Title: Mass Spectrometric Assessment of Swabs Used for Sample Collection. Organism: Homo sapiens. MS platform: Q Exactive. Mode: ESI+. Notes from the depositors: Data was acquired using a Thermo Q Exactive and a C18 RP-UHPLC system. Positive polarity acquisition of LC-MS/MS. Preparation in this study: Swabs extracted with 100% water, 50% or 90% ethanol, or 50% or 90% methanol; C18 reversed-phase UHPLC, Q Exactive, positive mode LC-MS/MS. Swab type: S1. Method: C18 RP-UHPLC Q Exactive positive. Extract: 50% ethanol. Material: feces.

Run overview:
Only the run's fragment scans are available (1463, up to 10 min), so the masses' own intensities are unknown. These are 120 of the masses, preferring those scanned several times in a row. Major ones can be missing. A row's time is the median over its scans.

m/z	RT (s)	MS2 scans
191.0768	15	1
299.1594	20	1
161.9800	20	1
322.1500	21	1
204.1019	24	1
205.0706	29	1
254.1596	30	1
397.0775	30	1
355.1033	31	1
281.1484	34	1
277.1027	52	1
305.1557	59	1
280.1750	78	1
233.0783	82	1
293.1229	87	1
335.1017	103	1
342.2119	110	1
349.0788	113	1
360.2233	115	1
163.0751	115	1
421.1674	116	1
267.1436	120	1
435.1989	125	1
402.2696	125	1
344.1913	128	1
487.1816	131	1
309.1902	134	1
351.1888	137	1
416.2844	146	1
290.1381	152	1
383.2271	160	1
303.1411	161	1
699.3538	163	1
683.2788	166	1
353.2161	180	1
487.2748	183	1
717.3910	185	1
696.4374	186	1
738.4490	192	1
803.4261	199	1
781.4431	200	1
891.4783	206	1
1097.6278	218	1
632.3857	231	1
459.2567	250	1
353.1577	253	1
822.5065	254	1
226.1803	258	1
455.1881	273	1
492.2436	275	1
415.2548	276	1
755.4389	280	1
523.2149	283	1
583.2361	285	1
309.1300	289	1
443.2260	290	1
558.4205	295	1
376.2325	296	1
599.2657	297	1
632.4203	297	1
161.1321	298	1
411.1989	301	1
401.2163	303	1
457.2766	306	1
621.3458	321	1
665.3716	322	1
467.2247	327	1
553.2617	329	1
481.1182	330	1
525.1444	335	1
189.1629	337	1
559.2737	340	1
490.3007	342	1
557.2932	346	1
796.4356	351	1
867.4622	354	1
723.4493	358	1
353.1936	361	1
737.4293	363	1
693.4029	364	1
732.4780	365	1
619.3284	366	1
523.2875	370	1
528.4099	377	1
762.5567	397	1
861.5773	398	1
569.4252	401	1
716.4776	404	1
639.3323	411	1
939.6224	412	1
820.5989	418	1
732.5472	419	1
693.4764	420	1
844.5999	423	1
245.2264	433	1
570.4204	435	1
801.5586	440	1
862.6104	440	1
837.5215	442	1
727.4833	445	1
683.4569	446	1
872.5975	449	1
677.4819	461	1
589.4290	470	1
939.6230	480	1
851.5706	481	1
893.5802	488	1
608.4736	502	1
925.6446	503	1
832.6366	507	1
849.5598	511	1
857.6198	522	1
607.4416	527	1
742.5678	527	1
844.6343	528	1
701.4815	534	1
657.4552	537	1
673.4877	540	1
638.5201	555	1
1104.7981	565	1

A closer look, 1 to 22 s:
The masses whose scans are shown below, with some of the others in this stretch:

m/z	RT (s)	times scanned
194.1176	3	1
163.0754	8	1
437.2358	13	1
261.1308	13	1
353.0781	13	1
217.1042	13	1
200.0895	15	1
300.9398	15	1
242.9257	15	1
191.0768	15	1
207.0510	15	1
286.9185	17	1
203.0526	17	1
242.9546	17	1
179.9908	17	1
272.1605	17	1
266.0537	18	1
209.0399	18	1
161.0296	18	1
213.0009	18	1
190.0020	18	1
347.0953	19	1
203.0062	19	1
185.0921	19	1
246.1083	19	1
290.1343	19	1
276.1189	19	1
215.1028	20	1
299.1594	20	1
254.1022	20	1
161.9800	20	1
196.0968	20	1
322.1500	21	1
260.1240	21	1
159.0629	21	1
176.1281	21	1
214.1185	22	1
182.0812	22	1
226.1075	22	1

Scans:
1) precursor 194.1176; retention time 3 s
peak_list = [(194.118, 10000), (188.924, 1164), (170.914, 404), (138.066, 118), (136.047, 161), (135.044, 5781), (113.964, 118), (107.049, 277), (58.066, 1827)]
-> [M]+ of C11H16NO2; a weak lead is (4-carboxyphenyl)methyl-trimethylazanium, C[N+](C)(C)Cc1ccc(C(=O)O)cc1 or something close to it. Confidence 0.51.
Peak assignments: m/z 194.118 precursor; m/z 135.044 C8H7O2+ (loss of C3H9N); m/z 107.049 C7H7O+ (loss of C4H9NO); m/z 58.066 C3H8N+ (loss of C8H8O2)
Ranked candidates for C11H16NO2 [M]+: (4-carboxyphenyl)methyl-trimethylazanium, C[N+](C)(C)Cc1ccc(C(=O)O)cc1, p=0.39; (3-carboxyphenyl)methyl-trimethylazanium, C[N+](C)(C)Cc1cccc(C(=O)O)c1, p=0.03; none of these, p=0.58

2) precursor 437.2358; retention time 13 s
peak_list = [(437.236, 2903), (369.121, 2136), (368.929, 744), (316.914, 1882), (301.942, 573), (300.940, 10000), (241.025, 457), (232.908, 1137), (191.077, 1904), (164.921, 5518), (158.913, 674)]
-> Ion formula probably C18H38NaO10+. This ion alone may not settle the call. Much of the strong signal is not assigned to this ion.

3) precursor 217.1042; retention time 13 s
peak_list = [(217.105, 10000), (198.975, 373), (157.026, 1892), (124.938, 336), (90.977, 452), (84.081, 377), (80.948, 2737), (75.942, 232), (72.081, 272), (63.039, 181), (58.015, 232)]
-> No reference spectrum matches. No confident formula. Fragments with one fitting formula: 84.081 C5H10N+.

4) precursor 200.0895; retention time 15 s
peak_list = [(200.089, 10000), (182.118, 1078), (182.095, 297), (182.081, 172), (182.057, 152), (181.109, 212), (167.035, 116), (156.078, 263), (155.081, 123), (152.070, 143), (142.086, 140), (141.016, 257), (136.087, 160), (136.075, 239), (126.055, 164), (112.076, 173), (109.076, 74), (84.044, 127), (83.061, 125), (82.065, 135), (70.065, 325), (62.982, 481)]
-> Ion formula probably C7H15NNaO4+. This ion alone may not settle the call.

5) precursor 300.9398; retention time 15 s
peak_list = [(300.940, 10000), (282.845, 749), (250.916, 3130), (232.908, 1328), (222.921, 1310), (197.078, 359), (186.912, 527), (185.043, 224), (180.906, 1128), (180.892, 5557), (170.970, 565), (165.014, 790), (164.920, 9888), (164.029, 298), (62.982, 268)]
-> Reads as inorganic or metal-containing ion. Confidence 0.80.

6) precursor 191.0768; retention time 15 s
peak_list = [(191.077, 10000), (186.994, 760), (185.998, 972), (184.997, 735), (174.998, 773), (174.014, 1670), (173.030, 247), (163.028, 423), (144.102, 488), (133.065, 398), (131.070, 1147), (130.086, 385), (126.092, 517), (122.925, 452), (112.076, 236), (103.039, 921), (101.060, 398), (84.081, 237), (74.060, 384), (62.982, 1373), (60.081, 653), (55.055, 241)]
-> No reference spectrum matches. No confident formula.

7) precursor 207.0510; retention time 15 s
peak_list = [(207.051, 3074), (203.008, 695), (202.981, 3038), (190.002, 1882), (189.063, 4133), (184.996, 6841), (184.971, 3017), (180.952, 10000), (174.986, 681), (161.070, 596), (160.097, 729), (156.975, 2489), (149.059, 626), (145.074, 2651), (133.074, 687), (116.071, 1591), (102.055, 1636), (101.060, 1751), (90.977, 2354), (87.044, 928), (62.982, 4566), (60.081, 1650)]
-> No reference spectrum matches. No confident formula. Fragments with one fitting formula: 102.055 C4H8NO2+, 101.060 C5H9O2+, 87.044 C4H7O2+.

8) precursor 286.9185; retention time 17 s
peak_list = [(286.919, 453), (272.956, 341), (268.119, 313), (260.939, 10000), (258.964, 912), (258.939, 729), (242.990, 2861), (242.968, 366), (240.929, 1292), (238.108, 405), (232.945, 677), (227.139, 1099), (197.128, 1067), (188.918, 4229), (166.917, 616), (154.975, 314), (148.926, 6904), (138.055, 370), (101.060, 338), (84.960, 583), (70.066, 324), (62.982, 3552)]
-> Reads as inorganic or metal-containing ion. Confidence 0.80.

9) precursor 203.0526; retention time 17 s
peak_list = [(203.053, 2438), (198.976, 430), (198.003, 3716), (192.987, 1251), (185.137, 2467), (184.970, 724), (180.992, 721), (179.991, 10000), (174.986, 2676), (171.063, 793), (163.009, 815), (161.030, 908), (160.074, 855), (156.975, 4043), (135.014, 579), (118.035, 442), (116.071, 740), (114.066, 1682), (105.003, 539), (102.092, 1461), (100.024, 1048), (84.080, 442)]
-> Ion formula probably C6H12NaO6+. Much of the strong signal is not assigned to this ion.

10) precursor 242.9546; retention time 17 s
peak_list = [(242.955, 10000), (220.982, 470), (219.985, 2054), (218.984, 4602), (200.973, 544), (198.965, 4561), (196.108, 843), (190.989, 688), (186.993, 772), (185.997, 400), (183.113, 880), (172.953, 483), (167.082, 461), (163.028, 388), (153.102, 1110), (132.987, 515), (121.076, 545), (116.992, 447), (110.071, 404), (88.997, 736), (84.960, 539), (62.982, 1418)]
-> Ion formula probably C5H8O5PS2+. This ion alone may not settle the call.

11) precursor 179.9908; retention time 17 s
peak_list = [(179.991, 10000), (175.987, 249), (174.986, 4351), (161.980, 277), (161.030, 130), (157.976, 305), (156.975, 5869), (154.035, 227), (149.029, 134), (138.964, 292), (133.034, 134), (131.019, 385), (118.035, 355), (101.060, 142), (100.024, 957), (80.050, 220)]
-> Reads as inorganic or metal-containing ion. Confidence 0.80.

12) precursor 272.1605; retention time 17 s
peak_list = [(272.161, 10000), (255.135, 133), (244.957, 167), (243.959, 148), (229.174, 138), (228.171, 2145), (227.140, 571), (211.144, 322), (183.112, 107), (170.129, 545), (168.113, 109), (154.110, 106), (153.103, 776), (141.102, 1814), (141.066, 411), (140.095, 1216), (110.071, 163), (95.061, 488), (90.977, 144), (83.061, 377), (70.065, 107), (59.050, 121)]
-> Composition C12H22N3O4+; not identified further. Confidence 0.93. Likely class: Carboxylic acids and derivatives.
Peak assignments: m/z 272.161 precursor; m/z 255.135 C12H19N2O4+ (loss of NH3); m/z 228.171 C11H22N3O2+ (loss of CO2); m/z 227.140 C11H19N2O3+ (loss of CH3NO); m/z 211.144 C11H19N2O2+ (loss of CH3NO2); m/z 183.112 C9H15N2O2+ (loss of C3H7NO2); m/z 170.129 C8H16N3O+ (loss of C4H6O3); m/z 168.113 C8H14N3O+ (loss of C4H8O3); m/z 153.103 C8H13N2O+ (loss of C4H9NO3); m/z 141.102 C7H13N2O+ (loss of C5H9NO3); m/z 141.066 C6H9N2O2+ (loss of C6H13NO2); m/z 110.071 C5H8N3+ (loss of C7H14O4); m/z 95.061 C5H7N2+ (loss of C7H15NO4); m/z 83.061 C4H7N2+ (loss of C8H15NO4); m/z 70.065 C4H8N+; m/z 59.050 C3H7O+

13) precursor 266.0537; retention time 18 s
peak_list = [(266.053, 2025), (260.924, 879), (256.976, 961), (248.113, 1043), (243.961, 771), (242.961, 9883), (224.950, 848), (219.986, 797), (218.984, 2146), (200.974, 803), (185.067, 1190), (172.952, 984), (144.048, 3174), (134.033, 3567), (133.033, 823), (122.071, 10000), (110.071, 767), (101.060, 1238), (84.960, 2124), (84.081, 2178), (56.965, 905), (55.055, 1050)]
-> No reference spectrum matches. No confident formula. Fragments with one fitting formula: 122.071 C6H8N3+, 110.071 C5H8N3+, 101.060 C5H9O2+, 84.081 C5H10N+, 55.055 C4H7+.

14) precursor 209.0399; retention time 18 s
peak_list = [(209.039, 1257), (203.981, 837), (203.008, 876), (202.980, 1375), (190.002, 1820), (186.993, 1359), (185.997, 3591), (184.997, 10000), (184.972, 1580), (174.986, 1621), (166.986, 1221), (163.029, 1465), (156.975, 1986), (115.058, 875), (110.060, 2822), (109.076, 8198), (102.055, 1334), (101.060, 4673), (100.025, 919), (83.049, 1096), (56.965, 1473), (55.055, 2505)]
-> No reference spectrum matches. No confident formula. Fragments with one fitting formula: 110.060 C6H8NO+, 83.049 C5H7O+, 55.055 C4H7+.

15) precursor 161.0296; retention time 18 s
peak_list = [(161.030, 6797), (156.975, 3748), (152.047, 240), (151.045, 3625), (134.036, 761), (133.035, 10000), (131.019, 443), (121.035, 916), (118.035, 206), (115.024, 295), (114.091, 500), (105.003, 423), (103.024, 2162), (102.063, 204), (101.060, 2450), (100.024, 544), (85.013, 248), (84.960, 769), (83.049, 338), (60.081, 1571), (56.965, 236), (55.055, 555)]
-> Reads as magnesium adduct ion (MgC4H9O5+). Confidence 0.94.

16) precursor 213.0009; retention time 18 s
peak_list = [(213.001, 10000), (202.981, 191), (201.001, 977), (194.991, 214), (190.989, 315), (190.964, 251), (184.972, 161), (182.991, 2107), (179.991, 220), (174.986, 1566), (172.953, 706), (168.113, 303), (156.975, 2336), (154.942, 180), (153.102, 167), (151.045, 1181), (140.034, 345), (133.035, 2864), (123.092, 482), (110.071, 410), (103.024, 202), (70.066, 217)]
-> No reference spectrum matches. No confident formula. Mass differences fit CH2O to 182.991, HPO3 to 133.035.

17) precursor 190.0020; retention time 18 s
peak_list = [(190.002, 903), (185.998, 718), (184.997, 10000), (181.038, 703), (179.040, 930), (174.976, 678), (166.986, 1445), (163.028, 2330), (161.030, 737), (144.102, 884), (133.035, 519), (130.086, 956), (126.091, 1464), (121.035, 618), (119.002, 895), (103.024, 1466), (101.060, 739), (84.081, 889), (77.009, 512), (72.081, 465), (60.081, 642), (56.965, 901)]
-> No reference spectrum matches. No confident formula.

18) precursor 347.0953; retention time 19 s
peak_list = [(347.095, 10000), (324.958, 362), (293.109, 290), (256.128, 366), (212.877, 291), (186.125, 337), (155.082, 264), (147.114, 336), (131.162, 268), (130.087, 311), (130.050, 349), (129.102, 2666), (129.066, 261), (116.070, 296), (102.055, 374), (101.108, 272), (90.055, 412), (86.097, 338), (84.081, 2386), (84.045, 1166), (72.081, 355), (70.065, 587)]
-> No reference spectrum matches. No confident formula. Fragments with one fitting formula: 155.082 C7H11N2O2+, 130.087 C6H12NO2+, 130.050 C5H8NO3+, 129.102 C6H13N2O+, 129.066 C5H9N2O2+, 102.055 C4H8NO2+, 101.108 C5H13N2+, 90.055 C3H8NO2+, 86.097 C5H12N+, 84.081 C5H10N+, 84.045 C4H6NO+, 72.081 C4H10N+, 70.065 C4H8N+.

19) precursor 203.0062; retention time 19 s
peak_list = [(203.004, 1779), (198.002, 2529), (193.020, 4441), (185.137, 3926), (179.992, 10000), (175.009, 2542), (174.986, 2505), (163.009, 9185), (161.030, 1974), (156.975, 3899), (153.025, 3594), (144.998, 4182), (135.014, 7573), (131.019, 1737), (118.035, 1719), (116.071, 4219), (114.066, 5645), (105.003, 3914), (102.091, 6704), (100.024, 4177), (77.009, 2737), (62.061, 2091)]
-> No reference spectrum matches. No confident formula.

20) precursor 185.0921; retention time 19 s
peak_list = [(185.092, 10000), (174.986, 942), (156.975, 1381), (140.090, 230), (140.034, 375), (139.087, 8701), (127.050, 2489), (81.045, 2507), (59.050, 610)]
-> Likely formula C8H12N2O3 ([M+H]+, ion C8H13N2O3+). Confidence 0.94.
Peak assignments: m/z 185.092 precursor; m/z 140.034 C6H6NO3+ (loss of C2H7N); m/z 139.087 C7H11N2O+ (loss of CH2O2); m/z 127.050 C5H7N2O2+ (loss of C3H6O); m/z 81.045 C4H5N2+ (loss of C4H8O3); m/z 59.050 C3H7O+ (loss of C5H6N2O2)

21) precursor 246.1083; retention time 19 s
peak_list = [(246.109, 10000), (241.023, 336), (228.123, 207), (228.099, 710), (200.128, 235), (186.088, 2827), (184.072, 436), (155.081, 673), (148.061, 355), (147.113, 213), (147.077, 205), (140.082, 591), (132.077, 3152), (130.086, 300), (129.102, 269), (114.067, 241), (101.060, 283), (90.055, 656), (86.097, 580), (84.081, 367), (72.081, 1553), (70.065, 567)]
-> Composition C9H16N3O5+; not identified further. Confidence 0.97.
Peak assignments: m/z 246.109 precursor; m/z 228.099 C9H14N3O4+ (loss of H2O); m/z 186.088 C7H12N3O3+ (loss of C2H4O2); m/z 184.072 C7H10N3O3+ (loss of C2H6O2); m/z 155.081 C7H11N2O2+ (loss of C2H5NO3); m/z 148.061 C5H10NO4+ (loss of C4H6N2O); m/z 147.113 C6H15N2O2+ (loss of C3HNO3); m/z 147.077 C5H11N2O3+ (loss of C4H5NO2); m/z 140.082 C6H10N3O+ (loss of C3H6O4); m/z 132.077 C4H10N3O2+ (loss of C5H6O3); m/z 130.086 C6H12NO2+ (loss of C3H4N2O3); m/z 129.102 C6H13N2O+ (loss of C3H3NO4); m/z 114.067 C4H8N3O+ (loss of C5H8O4); m/z 101.060 C5H9O2+ (loss of C4H7N3O3); m/z 90.055 C3H8NO2+ (loss of C6H8N2O3); m/z 86.097 C5H12N+ (loss of C4H4N2O5); m/z 84.081 C5H10N+ (loss of C4H6N2O5); m/z 72.081 C4H10N+ (loss of C5H6N2O5); m/z 70.065 C4H8N+ (loss of C5H8N2O5)

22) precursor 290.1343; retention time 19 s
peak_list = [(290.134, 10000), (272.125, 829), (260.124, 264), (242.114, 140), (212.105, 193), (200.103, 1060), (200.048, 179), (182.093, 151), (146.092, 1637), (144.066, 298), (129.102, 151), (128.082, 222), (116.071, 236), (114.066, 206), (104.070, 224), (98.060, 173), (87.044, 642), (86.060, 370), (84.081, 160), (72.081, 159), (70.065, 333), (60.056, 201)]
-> Ion formula probably C11H20N3O6+. Confidence 0.56.
Peak assignments: m/z 290.134 precursor; m/z 272.125 C11H18N3O5+ (loss of H2O); m/z 260.124 C10H18N3O5+ (loss of CH2O); m/z 242.114 C10H16N3O4+ (loss of CH4O2); m/z 200.103 C8H14N3O3+ (loss of C3H6O3); m/z 182.093 C8H12N3O2+ (loss of C3H8O4); m/z 146.092 C5H12N3O2+ (loss of C6H8O4); m/z 144.066 C6H10NO3+ (loss of C5H10N2O3); m/z 129.102 C6H13N2O+ (loss of C5H7NO5); m/z 128.082 C5H10N3O+ (loss of C6H10O5); m/z 116.071 C5H10NO2+ (loss of C6H10N2O4); m/z 114.066 C4H8N3O+ (loss of C7H12O5); m/z 104.070 C4H10NO2+ (loss of C7H10N2O4); m/z 98.060 C5H8NO+ (loss of C6H12N2O5); m/z 87.044 C4H7O2+; m/z 86.060 C4H8NO+; m/z 84.081 C5H10N+; m/z 72.081 C4H10N+; m/z 70.065 C4H8N+

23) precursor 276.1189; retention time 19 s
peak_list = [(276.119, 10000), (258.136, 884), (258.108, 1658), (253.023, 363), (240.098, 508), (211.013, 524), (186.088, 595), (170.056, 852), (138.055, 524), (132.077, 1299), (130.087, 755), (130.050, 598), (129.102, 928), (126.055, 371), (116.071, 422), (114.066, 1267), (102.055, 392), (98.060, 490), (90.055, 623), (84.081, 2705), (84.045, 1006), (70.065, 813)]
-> Ion formula probably C10H18N3O6+. This ion alone may not settle the call. Confidence 0.76.
Peak assignments: m/z 276.119 precursor; m/z 258.108 C10H16N3O5+ (loss of H2O); m/z 240.098 C10H14N3O4+ (loss of 2 H2O); m/z 186.088 C7H12N3O3+ (loss of C3H6O3); m/z 170.056 C6H8N3O3+ (loss of C4H10O3); m/z 138.055 C7H8NO2+ (loss of C3H10N2O4); m/z 132.077 C4H10N3O2+ (loss of C6H8O4); m/z 130.087 C6H12NO2+ (loss of C4H6N2O4); m/z 130.050 C5H8NO3+ (loss of C5H10N2O3); m/z 129.102 C6H13N2O+ (loss of C4H5NO5); m/z 126.055 C6H8NO2+ (loss of C4H10N2O4); m/z 114.066 C4H8N3O+ (loss of C6H10O5); m/z 102.055 C4H8NO2+ (loss of C6H10N2O4); m/z 98.060 C5H8NO+ (loss of C5H10N2O5); m/z 90.055 C3H8NO2+ (loss of C7H10N2O4); m/z 84.081 C5H10N+ (loss of C5H8N2O6); m/z 84.045 C4H6NO+ (loss of C6H12N2O5); m/z 70.065 C4H8N+

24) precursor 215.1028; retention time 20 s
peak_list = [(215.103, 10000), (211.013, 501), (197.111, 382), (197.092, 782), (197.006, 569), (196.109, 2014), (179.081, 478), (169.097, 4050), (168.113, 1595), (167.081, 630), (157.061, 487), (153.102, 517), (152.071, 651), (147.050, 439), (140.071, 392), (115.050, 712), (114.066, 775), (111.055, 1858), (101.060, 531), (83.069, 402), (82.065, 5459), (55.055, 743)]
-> Likely formula C9H14N2O4 ([M+H]+, ion C9H15N2O4+). Confidence 0.77. Likely class: Carboxylic acids and derivatives.
Peak assignments: m/z 215.103 precursor; m/z 197.092 C9H13N2O3+ (loss of H2O); m/z 179.081 C9H11N2O2+ (loss of 2 H2O); m/z 169.097 C8H13N2O2+ (loss of CH2O2); m/z 167.081 C8H11N2O2+ (loss of CH4O2); m/z 157.061 C6H9N2O3+ (loss of C3H6O); m/z 153.102 C8H13N2O+ (loss of CH2O3); m/z 152.071 C8H10NO2+ (loss of CH5NO2); m/z 140.071 C7H10NO2+ (loss of C2H5NO2); m/z 115.050 C4H7N2O2+ (loss of C5H8O2); m/z 111.055 C5H7N2O+ (loss of C4H8O3); m/z 101.060 C5H9O2+ (loss of C4H6N2O2); m/z 82.065 C5H8N+ (loss of C4H7NO4); m/z 55.055 C4H7+ (loss of C5H8N2O4)

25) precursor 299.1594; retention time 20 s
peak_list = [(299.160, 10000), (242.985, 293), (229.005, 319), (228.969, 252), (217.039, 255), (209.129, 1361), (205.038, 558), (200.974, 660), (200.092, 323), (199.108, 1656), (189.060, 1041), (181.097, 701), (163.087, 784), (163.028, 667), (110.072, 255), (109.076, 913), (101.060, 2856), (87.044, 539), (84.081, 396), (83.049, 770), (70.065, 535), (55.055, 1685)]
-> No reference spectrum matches. Formula candidates: C14H23N2O5+, score 0.78. The first would be C14H22N2O5 as [M+H]+. If C14H23N2O5+: fragment formulas: 209.129 C11H17N2O2+, 200.092 C9H14NO4+, 199.108 C9H15N2O3+, 181.097 C9H13N2O2+, 163.087 C9H11N2O+, 109.076 C6H9N2+, 101.060 C5H9O2+, 87.044 C4H7O2+, 84.081 C5H10N+, 83.049 C5H7O+, 70.065 C4H8N+, 55.055 C4H7+.

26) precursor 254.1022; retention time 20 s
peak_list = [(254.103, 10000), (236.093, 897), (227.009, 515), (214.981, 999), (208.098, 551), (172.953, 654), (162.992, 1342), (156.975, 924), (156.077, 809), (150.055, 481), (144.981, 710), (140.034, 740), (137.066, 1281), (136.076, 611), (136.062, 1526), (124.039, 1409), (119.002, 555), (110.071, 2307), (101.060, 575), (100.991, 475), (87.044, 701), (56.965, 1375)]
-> Composition C12H16NO5+; not identified further. A better scan would help confirm this.

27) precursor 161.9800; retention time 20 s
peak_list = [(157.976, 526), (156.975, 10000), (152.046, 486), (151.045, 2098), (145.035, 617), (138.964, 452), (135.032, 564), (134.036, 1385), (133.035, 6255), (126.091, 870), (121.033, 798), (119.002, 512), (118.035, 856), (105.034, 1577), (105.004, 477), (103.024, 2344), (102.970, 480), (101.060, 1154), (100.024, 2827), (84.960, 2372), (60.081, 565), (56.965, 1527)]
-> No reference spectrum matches. No confident formula.

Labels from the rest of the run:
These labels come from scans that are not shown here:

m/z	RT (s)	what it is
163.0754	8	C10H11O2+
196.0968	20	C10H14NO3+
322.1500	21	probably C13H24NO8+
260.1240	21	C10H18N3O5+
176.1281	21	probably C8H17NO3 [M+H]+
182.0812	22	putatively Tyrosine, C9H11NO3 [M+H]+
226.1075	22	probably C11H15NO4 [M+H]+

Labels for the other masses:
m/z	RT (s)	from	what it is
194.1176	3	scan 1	tentatively (4-carboxyphenyl)methyl-trimethylazanium or an isomer, C11H16NO2 [M]+, usually a lab contaminant
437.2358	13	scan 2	tentatively C18H38NaO10+ (the spectrum may be mixed)
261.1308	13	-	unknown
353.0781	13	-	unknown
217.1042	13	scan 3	unknown
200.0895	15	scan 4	tentatively C7H15NNaO4+
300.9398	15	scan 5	probably an inorganic or metal-containing ion
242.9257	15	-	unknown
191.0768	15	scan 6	unknown
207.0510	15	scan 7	unknown
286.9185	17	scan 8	probably an inorganic or metal-containing ion
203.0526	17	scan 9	tentatively C6H12NaO6+ (the spectrum may be mixed)
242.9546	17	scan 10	tentatively C5H8O5PS2+
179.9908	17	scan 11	probably an inorganic or metal-containing ion
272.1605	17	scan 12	C12H22N3O4+
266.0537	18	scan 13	unknown
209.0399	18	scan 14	unknown
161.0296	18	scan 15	probably a magnesium adduct ion
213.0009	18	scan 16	unknown
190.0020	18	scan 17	unknown
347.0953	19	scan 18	unknown
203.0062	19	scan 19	unknown
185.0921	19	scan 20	probably C8H12N2O3 [M+H]+
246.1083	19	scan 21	C9H16N3O5+
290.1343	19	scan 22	tentatively C11H20N3O6+
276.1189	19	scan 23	tentatively C10H18N3O6+
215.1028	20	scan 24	probably C9H14N2O4 [M+H]+
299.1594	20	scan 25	unknown
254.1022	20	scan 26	probably C12H16NO5+
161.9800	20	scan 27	unknown
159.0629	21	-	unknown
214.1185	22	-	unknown